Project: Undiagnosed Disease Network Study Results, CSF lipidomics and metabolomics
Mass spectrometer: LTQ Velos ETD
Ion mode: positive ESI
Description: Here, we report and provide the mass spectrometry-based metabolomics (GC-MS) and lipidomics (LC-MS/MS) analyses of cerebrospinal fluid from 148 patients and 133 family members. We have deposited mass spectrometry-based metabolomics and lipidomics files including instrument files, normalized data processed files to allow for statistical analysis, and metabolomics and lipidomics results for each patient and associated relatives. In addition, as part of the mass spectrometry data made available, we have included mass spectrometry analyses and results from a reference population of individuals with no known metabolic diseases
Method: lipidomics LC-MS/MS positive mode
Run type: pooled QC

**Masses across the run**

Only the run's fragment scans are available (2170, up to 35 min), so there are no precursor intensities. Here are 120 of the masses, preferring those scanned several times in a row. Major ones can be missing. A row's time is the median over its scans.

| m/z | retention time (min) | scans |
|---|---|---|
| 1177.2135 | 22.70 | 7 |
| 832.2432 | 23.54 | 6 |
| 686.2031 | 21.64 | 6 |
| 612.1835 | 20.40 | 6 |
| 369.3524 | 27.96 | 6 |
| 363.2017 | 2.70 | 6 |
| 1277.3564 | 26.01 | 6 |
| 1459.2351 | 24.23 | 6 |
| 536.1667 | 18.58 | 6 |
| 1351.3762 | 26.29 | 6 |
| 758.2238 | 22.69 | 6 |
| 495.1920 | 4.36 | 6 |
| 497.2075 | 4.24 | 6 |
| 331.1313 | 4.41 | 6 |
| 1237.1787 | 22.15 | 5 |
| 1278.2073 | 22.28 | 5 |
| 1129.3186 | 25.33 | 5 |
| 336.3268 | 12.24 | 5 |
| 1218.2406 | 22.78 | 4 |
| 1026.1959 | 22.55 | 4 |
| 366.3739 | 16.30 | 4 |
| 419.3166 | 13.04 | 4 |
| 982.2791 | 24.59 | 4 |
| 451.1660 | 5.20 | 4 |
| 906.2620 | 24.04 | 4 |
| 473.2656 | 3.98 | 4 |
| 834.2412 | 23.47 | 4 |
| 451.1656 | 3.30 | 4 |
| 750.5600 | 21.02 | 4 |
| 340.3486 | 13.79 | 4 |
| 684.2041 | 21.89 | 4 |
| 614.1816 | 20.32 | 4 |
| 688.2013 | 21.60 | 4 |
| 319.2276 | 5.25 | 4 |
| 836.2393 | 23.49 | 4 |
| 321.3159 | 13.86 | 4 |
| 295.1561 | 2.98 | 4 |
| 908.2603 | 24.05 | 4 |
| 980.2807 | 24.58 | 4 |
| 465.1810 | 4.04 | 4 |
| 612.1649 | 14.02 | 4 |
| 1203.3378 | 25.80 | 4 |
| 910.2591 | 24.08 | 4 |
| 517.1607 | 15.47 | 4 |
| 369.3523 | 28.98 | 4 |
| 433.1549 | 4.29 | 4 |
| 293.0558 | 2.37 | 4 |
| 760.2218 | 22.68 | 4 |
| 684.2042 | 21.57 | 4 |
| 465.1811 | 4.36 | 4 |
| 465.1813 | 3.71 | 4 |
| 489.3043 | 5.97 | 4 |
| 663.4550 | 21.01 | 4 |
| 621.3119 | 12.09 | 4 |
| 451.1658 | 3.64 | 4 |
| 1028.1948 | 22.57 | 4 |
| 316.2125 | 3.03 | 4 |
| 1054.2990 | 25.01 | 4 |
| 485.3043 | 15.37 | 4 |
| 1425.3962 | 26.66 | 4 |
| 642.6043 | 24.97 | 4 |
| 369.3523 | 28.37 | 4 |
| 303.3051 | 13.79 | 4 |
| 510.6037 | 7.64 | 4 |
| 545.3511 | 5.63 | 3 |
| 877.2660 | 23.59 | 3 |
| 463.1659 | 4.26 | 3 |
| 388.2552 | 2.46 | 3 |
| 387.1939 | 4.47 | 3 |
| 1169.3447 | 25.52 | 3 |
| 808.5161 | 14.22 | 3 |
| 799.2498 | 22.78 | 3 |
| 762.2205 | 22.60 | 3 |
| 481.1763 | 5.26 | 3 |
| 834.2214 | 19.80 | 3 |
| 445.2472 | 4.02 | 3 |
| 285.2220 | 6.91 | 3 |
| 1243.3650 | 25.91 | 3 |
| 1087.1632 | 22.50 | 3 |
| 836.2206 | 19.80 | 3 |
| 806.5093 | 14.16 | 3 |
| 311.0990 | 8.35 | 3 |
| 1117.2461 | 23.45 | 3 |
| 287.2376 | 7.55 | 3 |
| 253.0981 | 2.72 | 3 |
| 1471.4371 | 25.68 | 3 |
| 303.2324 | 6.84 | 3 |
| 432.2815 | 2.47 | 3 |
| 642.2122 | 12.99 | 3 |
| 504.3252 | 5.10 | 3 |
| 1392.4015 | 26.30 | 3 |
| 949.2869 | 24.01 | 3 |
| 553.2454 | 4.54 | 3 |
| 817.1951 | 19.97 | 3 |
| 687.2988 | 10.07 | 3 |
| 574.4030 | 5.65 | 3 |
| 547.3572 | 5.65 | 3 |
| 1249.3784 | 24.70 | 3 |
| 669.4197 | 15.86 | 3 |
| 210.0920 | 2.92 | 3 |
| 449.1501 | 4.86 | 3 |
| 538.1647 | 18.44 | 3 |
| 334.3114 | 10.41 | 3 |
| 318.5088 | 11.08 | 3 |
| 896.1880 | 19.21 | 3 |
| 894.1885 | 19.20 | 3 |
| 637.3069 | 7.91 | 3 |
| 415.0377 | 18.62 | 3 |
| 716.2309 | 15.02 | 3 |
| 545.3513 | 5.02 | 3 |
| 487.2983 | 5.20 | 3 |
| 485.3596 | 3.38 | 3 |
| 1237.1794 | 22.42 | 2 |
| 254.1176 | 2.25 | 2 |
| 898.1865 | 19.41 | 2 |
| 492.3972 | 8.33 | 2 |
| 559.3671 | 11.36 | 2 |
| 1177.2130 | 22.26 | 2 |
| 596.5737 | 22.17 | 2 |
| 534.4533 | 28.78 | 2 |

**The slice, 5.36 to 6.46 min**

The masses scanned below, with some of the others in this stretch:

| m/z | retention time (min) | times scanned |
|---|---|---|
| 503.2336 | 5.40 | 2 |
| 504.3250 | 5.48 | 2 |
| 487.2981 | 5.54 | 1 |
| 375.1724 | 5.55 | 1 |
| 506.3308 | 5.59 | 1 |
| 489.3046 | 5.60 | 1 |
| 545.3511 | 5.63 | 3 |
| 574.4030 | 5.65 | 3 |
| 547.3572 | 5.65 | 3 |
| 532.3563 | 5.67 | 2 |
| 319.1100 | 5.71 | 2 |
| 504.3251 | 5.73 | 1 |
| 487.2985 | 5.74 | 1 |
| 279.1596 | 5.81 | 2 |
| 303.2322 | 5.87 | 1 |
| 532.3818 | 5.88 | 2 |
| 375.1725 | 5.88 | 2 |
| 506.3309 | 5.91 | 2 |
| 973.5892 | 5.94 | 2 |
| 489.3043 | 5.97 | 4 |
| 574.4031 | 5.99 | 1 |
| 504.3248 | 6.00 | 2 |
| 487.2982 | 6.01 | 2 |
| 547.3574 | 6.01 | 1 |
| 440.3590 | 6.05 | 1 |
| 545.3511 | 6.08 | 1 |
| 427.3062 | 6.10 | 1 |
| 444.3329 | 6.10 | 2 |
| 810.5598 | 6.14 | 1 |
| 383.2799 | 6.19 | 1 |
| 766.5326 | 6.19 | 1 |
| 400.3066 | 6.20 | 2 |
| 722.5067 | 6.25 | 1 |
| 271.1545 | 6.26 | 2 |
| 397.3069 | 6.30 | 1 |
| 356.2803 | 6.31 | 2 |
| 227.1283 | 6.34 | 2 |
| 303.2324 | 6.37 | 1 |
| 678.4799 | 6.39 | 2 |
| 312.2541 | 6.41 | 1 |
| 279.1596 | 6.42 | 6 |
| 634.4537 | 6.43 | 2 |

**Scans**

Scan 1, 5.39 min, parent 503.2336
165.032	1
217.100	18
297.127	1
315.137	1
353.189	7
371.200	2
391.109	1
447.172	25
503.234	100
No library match. Ranked ion formulas (unconfirmed): C24H41O7P2+, score 0.85. If right, neutral C24H40O7P2, [M+H]+. If C24H41O7P2+: fragment formulas: 447.172 C20H33O7P2+, 353.189 C19H30O4P+, 217.100 C10H18O3P+. Losses from the precursor: C4H8 to 447.172.

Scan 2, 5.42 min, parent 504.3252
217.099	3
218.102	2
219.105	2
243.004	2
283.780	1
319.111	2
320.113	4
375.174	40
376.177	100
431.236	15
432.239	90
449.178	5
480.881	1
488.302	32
Tentative composition C29H47NO4P+. A better scan would help confirm this.

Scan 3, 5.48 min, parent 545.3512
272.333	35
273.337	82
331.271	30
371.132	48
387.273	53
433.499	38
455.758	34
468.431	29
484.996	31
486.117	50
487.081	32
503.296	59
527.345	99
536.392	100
Tentative composition C31H50N2O4P+. This ion alone may not settle the call. Much of the strong signal is not assigned to this ion.

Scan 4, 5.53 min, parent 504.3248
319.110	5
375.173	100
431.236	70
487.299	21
Tentative composition C29H47NO4P+. Confidence 0.59.
Chance of each structure for C29H43O4P [M+NH4]+:
  47% CC(C)(C)c1cc2c(c(C(C)(C)C)c1)OP(=O)(O)Oc1c(cc(C(C)(C)C)cc1C(C)(C)C)C2
  53% other
Peaks:
  319.110 C17H20O4P+
  375.173 C21H28O4P+
  431.236 C25H36O4P+ (loss of C4H11N)
  487.299 C29H44O4P+ (loss of NH3)

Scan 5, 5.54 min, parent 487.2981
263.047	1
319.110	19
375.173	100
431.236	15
Tentatively CC(C)(C)c1cc2c(c(C(C)(C)C)c1)OP(=O)(O)Oc1c(cc(C(C)(C)C)cc1C(C)(C)C)C2 (C29H43O4P, [M+H]+). Confidence 0.54. Likely class: Organic phosphoric acids and derivatives.
Chance of each structure for C29H43O4P [M+H]+:
  54% CC(C)(C)c1cc2c(c(C(C)(C)C)c1)OP(=O)(O)Oc1c(cc(C(C)(C)C)cc1C(C)(C)C)C2
  4% CC(C)(C)c1ccc2c(C(C)(C)C)c1Cc1c(C(C)(C)C)ccc(c1C(C)(C)C)OP(=O)(O)O2
  4% COP1(=O)Oc2c(cc(C(C)(C)C)cc2C(C)(C)C)-c2cc(C(C)(C)C)cc(C(C)(C)C)c2O1
  4% CC(C)(C)c1cc2c(c(C(C)(C)C)c1)Cc1c(cc(C(C)(C)C)cc1C(C)(C)C)OP(=O)(O)O2
  34% other
Peaks:
  319.110 C17H20O4P+
  375.173 C21H28O4P+
  431.236 C25H36O4P+ (loss of C4H8)

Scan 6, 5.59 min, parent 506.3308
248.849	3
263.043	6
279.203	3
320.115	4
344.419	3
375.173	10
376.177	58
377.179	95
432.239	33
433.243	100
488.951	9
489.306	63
Tentative composition C29H47NO4P+. The selected precursor is its M+2 isotope peak.

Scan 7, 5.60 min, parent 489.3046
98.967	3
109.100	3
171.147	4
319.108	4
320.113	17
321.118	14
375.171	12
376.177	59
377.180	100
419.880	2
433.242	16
Tentative composition C29H44O4P+. The selected precursor is its M+2 isotope peak.

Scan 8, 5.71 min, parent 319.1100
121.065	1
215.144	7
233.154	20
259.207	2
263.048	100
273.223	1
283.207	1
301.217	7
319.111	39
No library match. Ranked ion formulas (unconfirmed): C17H20O4P+, score 0.61. If right, neutral C17H19O4P, [M+H]+. If C17H20O4P+: assigned product ions: 263.048 C13H12O4P+, 215.144 C15H19O+. Losses from the precursor: C4H8 to 263.048.

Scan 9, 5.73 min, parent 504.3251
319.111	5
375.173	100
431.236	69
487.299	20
Tentative composition C29H47NO4P+. Confidence 0.59.
Chance of each structure for C29H43O4P [M+NH4]+:
  47% CC(C)(C)c1cc2c(c(C(C)(C)C)c1)OP(=O)(O)Oc1c(cc(C(C)(C)C)cc1C(C)(C)C)C2
  53% other
Peaks:
  319.111 C17H20O4P+
  375.173 C21H28O4P+
  431.236 C25H36O4P+ (loss of C4H11N)
  487.299 C29H44O4P+ (loss of NH3)

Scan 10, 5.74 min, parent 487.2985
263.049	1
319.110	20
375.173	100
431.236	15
Tentatively CC(C)(C)c1cc2c(c(C(C)(C)C)c1)OP(=O)(O)Oc1c(cc(C(C)(C)C)cc1C(C)(C)C)C2 (C29H43O4P, [M+H]+). Confidence 0.54. Likely class: Organic phosphoric acids and derivatives.
Chance of each structure for C29H43O4P [M+H]+:
  54% CC(C)(C)c1cc2c(c(C(C)(C)C)c1)OP(=O)(O)Oc1c(cc(C(C)(C)C)cc1C(C)(C)C)C2
  4% CC(C)(C)c1ccc2c(C(C)(C)C)c1Cc1c(C(C)(C)C)ccc(c1C(C)(C)C)OP(=O)(O)O2
  4% COP1(=O)Oc2c(cc(C(C)(C)C)cc2C(C)(C)C)-c2cc(C(C)(C)C)cc(C(C)(C)C)c2O1
  4% CC(C)(C)c1cc2c(c(C(C)(C)C)c1)Cc1c(cc(C(C)(C)C)cc1C(C)(C)C)OP(=O)(O)O2
  34% other
Peaks:
  319.110 C17H20O4P+
  375.173 C21H28O4P+
  431.236 C25H36O4P+ (loss of C4H8)

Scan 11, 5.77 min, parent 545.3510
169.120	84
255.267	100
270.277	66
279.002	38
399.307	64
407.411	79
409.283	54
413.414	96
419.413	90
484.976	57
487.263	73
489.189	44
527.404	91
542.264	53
Tentative composition C31H50N2O4P+. This ion alone may not settle the call.

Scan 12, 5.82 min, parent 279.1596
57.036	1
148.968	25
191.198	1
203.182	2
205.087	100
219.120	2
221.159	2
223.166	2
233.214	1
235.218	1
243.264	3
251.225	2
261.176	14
Likely formula C16H22O4 ([M+H]+, ion C16H23O4+). Confidence 0.72.
Peaks:
  205.087 C12H13O3+ (loss of C4H10O)

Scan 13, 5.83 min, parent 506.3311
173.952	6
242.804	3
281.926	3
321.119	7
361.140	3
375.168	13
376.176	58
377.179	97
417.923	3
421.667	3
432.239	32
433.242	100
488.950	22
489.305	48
Tentative composition C29H47NO4P+. The selected precursor is its M+2 isotope peak.

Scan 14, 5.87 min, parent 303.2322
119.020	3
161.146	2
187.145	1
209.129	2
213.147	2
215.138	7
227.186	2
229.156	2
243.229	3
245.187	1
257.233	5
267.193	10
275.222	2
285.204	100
The ion is C20H31O2+. A better scan would help confirm this. Much of the strong signal is not assigned to this ion.

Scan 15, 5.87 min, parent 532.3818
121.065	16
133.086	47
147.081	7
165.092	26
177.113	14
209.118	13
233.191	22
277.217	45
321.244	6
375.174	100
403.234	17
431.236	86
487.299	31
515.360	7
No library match. Formula: undetermined. Small ions: 165.092 C10H13O2+, 133.086 C6H13O3+, 121.065 C8H9O+.

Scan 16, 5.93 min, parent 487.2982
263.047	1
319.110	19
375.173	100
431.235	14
Tentatively CC(C)(C)c1cc2c(c(C(C)(C)C)c1)OP(=O)(O)Oc1c(cc(C(C)(C)C)cc1C(C)(C)C)C2 (C29H43O4P, [M+H]+). Confidence 0.54. Likely class: Organic phosphoric acids and derivatives.
Chance of each structure for C29H43O4P [M+H]+:
  54% CC(C)(C)c1cc2c(c(C(C)(C)C)c1)OP(=O)(O)Oc1c(cc(C(C)(C)C)cc1C(C)(C)C)C2
  4% CC(C)(C)c1ccc2c(C(C)(C)C)c1Cc1c(C(C)(C)C)ccc(c1C(C)(C)C)OP(=O)(O)O2
  4% COP1(=O)Oc2c(cc(C(C)(C)C)cc2C(C)(C)C)-c2cc(C(C)(C)C)cc(C(C)(C)C)c2O1
  4% CC(C)(C)c1cc2c(c(C(C)(C)C)c1)Cc1c(cc(C(C)(C)C)cc1C(C)(C)C)OP(=O)(O)O2
  34% other
Peaks:
  319.110 C17H20O4P+
  375.173 C21H28O4P+
  431.235 C25H36O4P+ (loss of C4H8)

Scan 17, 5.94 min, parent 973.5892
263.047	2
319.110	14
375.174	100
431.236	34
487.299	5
Appears at about the same time as scan 16, and the two masses fit one molecule, C29H43O4P, as [M+H]+ there and [2M+H]+ here. So this ion is probably C58H87O8P2+.
Peaks:
  319.110 C17H20O4P+
  375.174 C21H28O4P+
  431.236 C25H36O4P+
  487.299 C29H44O4P+

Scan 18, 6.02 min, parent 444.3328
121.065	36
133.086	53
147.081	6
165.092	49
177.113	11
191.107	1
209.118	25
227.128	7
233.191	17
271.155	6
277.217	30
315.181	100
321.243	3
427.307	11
Likely CC(C)(C)CC(C)(C)c1ccc(OCCOCCOCCOCCOCCO)cc1 (C24H42O6, [M+NH4]+). Confidence 0.71.
Chance of each structure for C24H42O6 [M+NH4]+:
  71% CC(C)(C)CC(C)(C)c1ccc(OCCOCCOCCOCCOCCO)cc1
  4% CCCCCC(C)(C)c1ccc(OCCOCCOCCOCCOCCO)cc1
  25% other
Peaks:
  121.065 C8H9O+
  147.081 C10H11O+
  165.092 C10H13O2+
  209.118 C12H17O3+
  227.128 C12H19O4+
  233.191 C16H25O+ (*CCOc1ccc(C(C)(C)CC(C)(C)C)cc1)
  271.155 C14H23O5+
  315.181 C16H27O6+ (*c1ccc(OCCOCCOCCOCCOCCO)cc1)
  427.307 C24H43O6+ (loss of NH3)

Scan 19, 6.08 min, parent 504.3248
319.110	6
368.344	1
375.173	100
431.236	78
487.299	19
Elutes with scan 16, and together they fit one molecule, C29H43O4P, as [M+H]+ there and [M+NH4]+ here. The ion is then C29H47NO4P+.
Chance of each structure for C29H43O4P [M+NH4]+:
  47% CC(C)(C)c1cc2c(c(C(C)(C)C)c1)OP(=O)(O)Oc1c(cc(C(C)(C)C)cc1C(C)(C)C)C2
  53% other
Peaks:
  319.110 C17H20O4P+
  375.173 C21H28O4P+
  431.236 C25H36O4P+ (loss of C4H11N)
  487.299 C29H44O4P+ (loss of NH3)

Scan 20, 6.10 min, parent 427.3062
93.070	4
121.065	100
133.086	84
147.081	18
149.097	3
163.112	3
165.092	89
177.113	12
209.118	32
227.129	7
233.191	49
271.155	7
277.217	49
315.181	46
Elutes with scan 18, and together they fit one molecule, C24H42O6, as [M+NH4]+ there and [M+H]+ here. Tentatively CC(C)(C)CC(C)(C)c1ccc(OCCOCCOCCOCCOCCO)cc1 (C24H42O6, [M+H]+). Confidence 0.69.
Chance of each structure for C24H42O6 [M+H]+:
  69% CC(C)(C)CC(C)(C)c1ccc(OCCOCCOCCOCCOCCO)cc1
  4% CCCCCC(C)(C)c1ccc(OCCOCCOCCOCCOCCO)cc1
  27% other
Peaks:
  93.070 C7H9+
  121.065 C8H9O+
  147.081 C10H11O+
  165.092 C10H13O2+
  209.118 C12H17O3+
  227.129 C12H19O4+
  233.191 C16H25O+
  271.155 C14H23O5+
  277.217 C18H29O2+
  315.181 C16H27O6+

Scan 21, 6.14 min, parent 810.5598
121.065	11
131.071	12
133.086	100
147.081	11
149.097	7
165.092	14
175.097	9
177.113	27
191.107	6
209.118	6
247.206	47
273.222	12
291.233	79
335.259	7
[M+NH4]+ of C41H76O14; a weak lead is CCCCCCCCCc1ccc(OCCOCCOCCOCCOCCOCCOCCOCCOCCOCCOCCOCCOCCO)cc1 or something close to it. Confidence 0.53.
Chance of each structure for C41H76O14 [M+NH4]+:
  38% CCCCCCCCCc1ccc(OCCOCCOCCOCCOCCOCCOCCOCCOCCOCCOCCOCCOCCO)cc1
  6% CCC(C)CCC(CC)c1ccc(OCCOCCOCCOCCOCCOCCOCCOCCOCCOCCOCCOCCOCCO)cc1
  5% CCCCCCC(C)(C)c1ccc(OCCOCCOCCOCCOCCOCCOCCOCCOCCOCCOCCOCCOCCO)cc1
  4% CCCCCC(C)(CC)c1ccc(OCCOCCOCCOCCOCCOCCOCCOCCOCCOCCOCCOCCOCCO)cc1
  47% other
Peaks:
  121.065 C8H9O+
  131.071 C6H11O3+
  133.086 C6H13O3+
  147.081 C10H11O+
  149.097 C10H13O+
  165.092 C10H13O2+
  175.097 C8H15O4+
  177.113 C8H17O4+
  191.107 C12H15O2+
  209.118 C12H17O3+
  247.206 C17H27O+
  273.222 C19H29O+
  291.233 C19H31O2+
  335.259 C21H35O3+

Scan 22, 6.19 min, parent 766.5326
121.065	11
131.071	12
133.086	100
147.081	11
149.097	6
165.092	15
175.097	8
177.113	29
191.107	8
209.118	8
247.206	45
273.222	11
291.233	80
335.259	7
[M+NH4]+ of C39H72O13; a weak lead is CCCCCCCCCc1ccc(OCCOCCOCCOCCOCCOCCOCCOCCOCCOCCOCCOCCO)cc1 or something close to it. Confidence 0.53. Likely class: Phenol ethers.
Chance of each structure for C39H72O13 [M+NH4]+:
  36% CCCCCCCCCc1ccc(OCCOCCOCCOCCOCCOCCOCCOCCOCCOCCOCCOCCO)cc1
  4% CCC(C)CCC(CC)c1ccc(OCCOCCOCCOCCOCCOCCOCCOCCOCCOCCOCCOCCO)cc1
  3% CCCCCCC(C)(C)c1ccc(OCCOCCOCCOCCOCCOCCOCCOCCOCCOCCOCCOCCO)cc1
  57% other
Peaks:
  121.065 C8H9O+
  131.071 C6H11O3+
  133.086 C6H13O3+
  147.081 C10H11O+
  149.097 C10H13O+
  165.092 C10H13O2+
  175.097 C8H15O4+
  177.113 C8H17O4+
  191.107 C12H15O2+
  209.118 C12H17O3+
  247.206 C17H27O+
  273.222 C19H29O+
  291.233 C19H31O2+
  335.259 C21H35O3+

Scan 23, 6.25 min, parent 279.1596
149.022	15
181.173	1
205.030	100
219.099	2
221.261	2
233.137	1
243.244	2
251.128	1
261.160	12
Tentative composition C16H23O4+. Much of the strong signal is not assigned to this ion.

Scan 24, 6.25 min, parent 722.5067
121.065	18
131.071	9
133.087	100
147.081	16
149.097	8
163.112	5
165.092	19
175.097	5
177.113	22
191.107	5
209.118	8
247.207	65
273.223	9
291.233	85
[M+NH4]+ of C37H68O12; a weak lead is CCCCCCCCCc1ccc(OCCOCCOCCOCCOCCOCCOCCOCCOCCOCCOCCO)cc1 or something close to it. Confidence 0.53.
Chance of each structure for C37H68O12 [M+NH4]+:
  39% CCCCCCCCCc1ccc(OCCOCCOCCOCCOCCOCCOCCOCCOCCOCCOCCO)cc1
  5% CCCCCCC(C)(C)c1ccc(OCCOCCOCCOCCOCCOCCOCCOCCOCCOCCOCCO)cc1
  5% CCC(C)CCC(CC)c1ccc(OCCOCCOCCOCCOCCOCCOCCOCCOCCOCCOCCO)cc1
  4% CCCCCC(C)(CC)c1ccc(OCCOCCOCCOCCOCCOCCOCCOCCOCCOCCOCCO)cc1
  47% other
Peaks:
  121.065 C8H9O+
  131.071 C6H11O3+
  133.087 C6H13O3+
  147.081 C10H11O+
  149.097 C10H13O+
  163.112 C11H15O+
  165.092 C10H13O2+
  175.097 C8H15O4+
  177.113 C8H17O4+
  191.107 C12H15O2+
  209.118 C12H17O3+
  247.207 C17H27O+
  273.223 C19H29O+
  291.233 C19H31O2+

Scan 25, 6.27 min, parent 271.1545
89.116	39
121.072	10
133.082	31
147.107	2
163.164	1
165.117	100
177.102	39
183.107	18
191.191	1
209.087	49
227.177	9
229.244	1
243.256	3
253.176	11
The ion is C14H23O5+. A better scan would help confirm this. Much of the strong signal is not assigned to this ion.

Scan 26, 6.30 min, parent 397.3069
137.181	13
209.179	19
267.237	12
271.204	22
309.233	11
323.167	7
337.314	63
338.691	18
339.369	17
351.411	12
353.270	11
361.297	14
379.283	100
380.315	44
Tentative composition C22H41N2O4+. This ion alone may not settle the call.

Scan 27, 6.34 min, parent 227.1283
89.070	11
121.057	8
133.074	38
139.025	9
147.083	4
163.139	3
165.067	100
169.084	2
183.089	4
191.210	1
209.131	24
The ion is C12H19O4+. A better scan would help confirm this. Much of the strong signal is not assigned to this ion.

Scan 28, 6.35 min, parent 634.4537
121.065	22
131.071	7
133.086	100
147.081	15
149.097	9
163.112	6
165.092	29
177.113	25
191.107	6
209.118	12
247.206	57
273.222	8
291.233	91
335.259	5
Tentatively Nonoxynol-9, CCCCCCCCCc1ccc(OCCOCCOCCOCCOCCOCCOCCOCCOCCO)cc1 (C33H60O10, [M+NH4]+). Confidence 0.52.
Chance of each structure for C33H60O10 [M+NH4]+:
  52% Nonoxynol-9, CCCCCCCCCc1ccc(OCCOCCOCCOCCOCCOCCOCCOCCOCCO)cc1
  7% CCC(C)CCC(CC)c1ccc(OCCOCCOCCOCCOCCOCCOCCOCCOCCO)cc1
  6% CCC(C)CC(C)(CC)c1ccc(OCCOCCOCCOCCOCCOCCOCCOCCOCCO)cc1
  5% CCCCCCC(C)(C)c1ccc(OCCOCCOCCOCCOCCOCCOCCOCCOCCO)cc1
  30% other
Peaks:
  121.065 C8H9O+
  131.071 C6H11O3+
  133.086 C6H13O3+
  147.081 C10H11O+
  149.097 C10H13O+
  163.112 C11H15O+
  165.092 C10H13O2+
  177.113 C8H17O4+
  191.107 C12H15O2+
  209.118 C12H17O3+
  247.206 C17H27O+
  273.222 C19H29O+
  291.233 C19H31O2+
  335.259 C21H35O3+

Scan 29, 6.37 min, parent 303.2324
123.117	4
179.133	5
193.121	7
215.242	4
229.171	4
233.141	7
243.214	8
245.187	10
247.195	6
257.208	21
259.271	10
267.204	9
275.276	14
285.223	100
Likely formula C20H30O2 ([M+H]+, ion C20H31O2+). Confidence 0.82.
Chance of each structure for C20H30O2 [M+H]+:
  10% Norethandrolone, CCC1(O)CCC2C3CCC4=CC(=O)CCC4C3CCC21C
  7% Oxendolone, CCC1CC2C3CCC4=CC(=O)CCC4C3CCC2(C)C1O
  83% other
Peaks:
  123.117 C9H15+
  285.223 C20H29O+ (loss of H2O)

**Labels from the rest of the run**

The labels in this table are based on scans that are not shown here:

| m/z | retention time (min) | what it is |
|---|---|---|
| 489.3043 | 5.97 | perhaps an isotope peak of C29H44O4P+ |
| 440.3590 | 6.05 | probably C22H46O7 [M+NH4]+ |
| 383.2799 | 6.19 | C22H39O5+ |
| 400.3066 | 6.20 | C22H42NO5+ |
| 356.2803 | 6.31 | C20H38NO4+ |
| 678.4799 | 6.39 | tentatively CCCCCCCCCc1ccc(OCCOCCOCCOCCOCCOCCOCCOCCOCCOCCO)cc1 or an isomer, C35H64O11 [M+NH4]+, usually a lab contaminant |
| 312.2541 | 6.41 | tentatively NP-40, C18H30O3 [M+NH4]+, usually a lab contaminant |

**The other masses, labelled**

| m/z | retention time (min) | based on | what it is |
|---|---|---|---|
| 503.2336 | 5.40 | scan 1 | not assigned |
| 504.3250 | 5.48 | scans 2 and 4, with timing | probably [M+NH4]+ of the molecule that gives 487.2981 (C29H43O4P), usually a lab contaminant |
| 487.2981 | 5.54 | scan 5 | tentatively CC(C)(C)c1cc2c(c(C(C)(C)C)c1)OP(=O)(O)Oc1c(cc(C(C)(C)C)cc1C(C)(C)C)C2, C29H43O4P [M+H]+, usually a lab contaminant |
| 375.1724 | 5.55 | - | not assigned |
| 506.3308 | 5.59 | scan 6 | perhaps an isotope peak of C29H47NO4P+ |
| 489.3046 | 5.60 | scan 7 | perhaps an isotope peak of C29H44O4P+ |
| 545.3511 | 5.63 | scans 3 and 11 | tentatively C31H50N2O4P+ (the spectrum may be mixed) |
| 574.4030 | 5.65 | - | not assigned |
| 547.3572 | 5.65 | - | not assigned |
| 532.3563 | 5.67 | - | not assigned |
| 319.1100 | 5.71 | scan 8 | not assigned |
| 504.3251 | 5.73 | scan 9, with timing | probably [M+NH4]+ of the molecule that gives 487.2985 (C29H43O4P), usually a lab contaminant |
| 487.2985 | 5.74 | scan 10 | tentatively CC(C)(C)c1cc2c(c(C(C)(C)C)c1)OP(=O)(O)Oc1c(cc(C(C)(C)C)cc1C(C)(C)C)C2, C29H43O4P [M+H]+, usually a lab contaminant |
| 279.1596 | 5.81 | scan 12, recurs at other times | probably C16H22O4 [M+H]+ (perhaps background, or a peak's tail) |
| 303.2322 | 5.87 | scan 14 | probably C20H31O2+ (the spectrum may be mixed) |
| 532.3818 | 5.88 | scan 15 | not assigned |
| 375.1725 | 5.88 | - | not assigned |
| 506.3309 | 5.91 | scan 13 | perhaps an isotope peak of C29H47NO4P+ |
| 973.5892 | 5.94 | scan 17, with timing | probably [2M+H]+ of the molecule that gives 487.2982 (C29H43O4P), usually a lab contaminant |
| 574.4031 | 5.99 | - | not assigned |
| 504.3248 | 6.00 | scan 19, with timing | probably [M+NH4]+ of the molecule that gives 487.2982 (C29H43O4P), usually a lab contaminant |
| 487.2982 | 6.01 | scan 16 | tentatively CC(C)(C)c1cc2c(c(C(C)(C)C)c1)OP(=O)(O)Oc1c(cc(C(C)(C)C)cc1C(C)(C)C)C2, C29H43O4P [M+H]+, usually a lab contaminant |
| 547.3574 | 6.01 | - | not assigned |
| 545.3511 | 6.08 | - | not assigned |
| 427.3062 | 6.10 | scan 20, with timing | probably [M+H]+ of the molecule that gives 444.3329 (likely CC(C)(C)CC(C)(C)c1ccc(OCCOCCOCCOCCOCCO)cc1), usually a lab contaminant |
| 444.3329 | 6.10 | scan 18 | likely CC(C)(C)CC(C)(C)c1ccc(OCCOCCOCCOCCOCCO)cc1, C24H42O6 [M+NH4]+, usually a lab contaminant |
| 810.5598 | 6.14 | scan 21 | tentatively CCCCCCCCCc1ccc(OCCOCCOCCOCCOCCOCCOCCOCCOCCOCCOCCOCCOCCO)cc1 or an isomer, C41H76O14 [M+NH4]+, usually a lab contaminant |
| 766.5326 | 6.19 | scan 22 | tentatively CCCCCCCCCc1ccc(OCCOCCOCCOCCOCCOCCOCCOCCOCCOCCOCCOCCO)cc1 or an isomer, C39H72O13 [M+NH4]+, usually a lab contaminant |
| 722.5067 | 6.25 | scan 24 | tentatively CCCCCCCCCc1ccc(OCCOCCOCCOCCOCCOCCOCCOCCOCCOCCOCCO)cc1 or an isomer, C37H68O12 [M+NH4]+, usually a lab contaminant |
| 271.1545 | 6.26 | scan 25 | probably C14H23O5+ (the spectrum may be mixed) |
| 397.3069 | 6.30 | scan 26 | tentatively C22H41N2O4+ |
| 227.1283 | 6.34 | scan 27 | probably C12H19O4+ (the spectrum may be mixed) |
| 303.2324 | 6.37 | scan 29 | probably C20H30O2 [M+H]+ |
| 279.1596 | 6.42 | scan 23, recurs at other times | tentatively C16H23O4+ (the spectrum may be mixed) (perhaps background, or a peak's tail) |
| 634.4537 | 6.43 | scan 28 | tentatively Nonoxynol-9, C33H60O10 [M+NH4]+, usually a lab contaminant |

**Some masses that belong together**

- At 5.54 min, 2 masses probably come from one molecule, tentatively CC(C)(C)c1cc2c(c(C(C)(C)C)c1)OP(=O)(O)Oc1c(cc(C(C)(C)C)cc1C(C)(C)C)C2 (C29H43O4P), usually a lab contaminant: 487.2981 [M+H]+ and 504.3250 [M+NH4]+.
- At 5.74 min, 2 masses probably come from one molecule, tentatively CC(C)(C)c1cc2c(c(C(C)(C)C)c1)OP(=O)(O)Oc1c(cc(C(C)(C)C)cc1C(C)(C)C)C2 (C29H43O4P), usually a lab contaminant: 487.2985 [M+H]+ and 504.3251 [M+NH4]+.
- At 6.01 min, 3 masses probably come from one molecule, tentatively CC(C)(C)c1cc2c(c(C(C)(C)C)c1)OP(=O)(O)Oc1c(cc(C(C)(C)C)cc1C(C)(C)C)C2 (C29H43O4P), usually a lab contaminant: 487.2982 [M+H]+, 504.3248 [M+NH4]+ and 973.5892 [2M+H]+.
- At 6.10 min, 2 masses probably come from one molecule, likely CC(C)(C)CC(C)(C)c1ccc(OCCOCCOCCOCCOCCO)cc1 (C24H42O6), usually a lab contaminant: 444.3329 [M+NH4]+ and 427.3062 [M+H]+.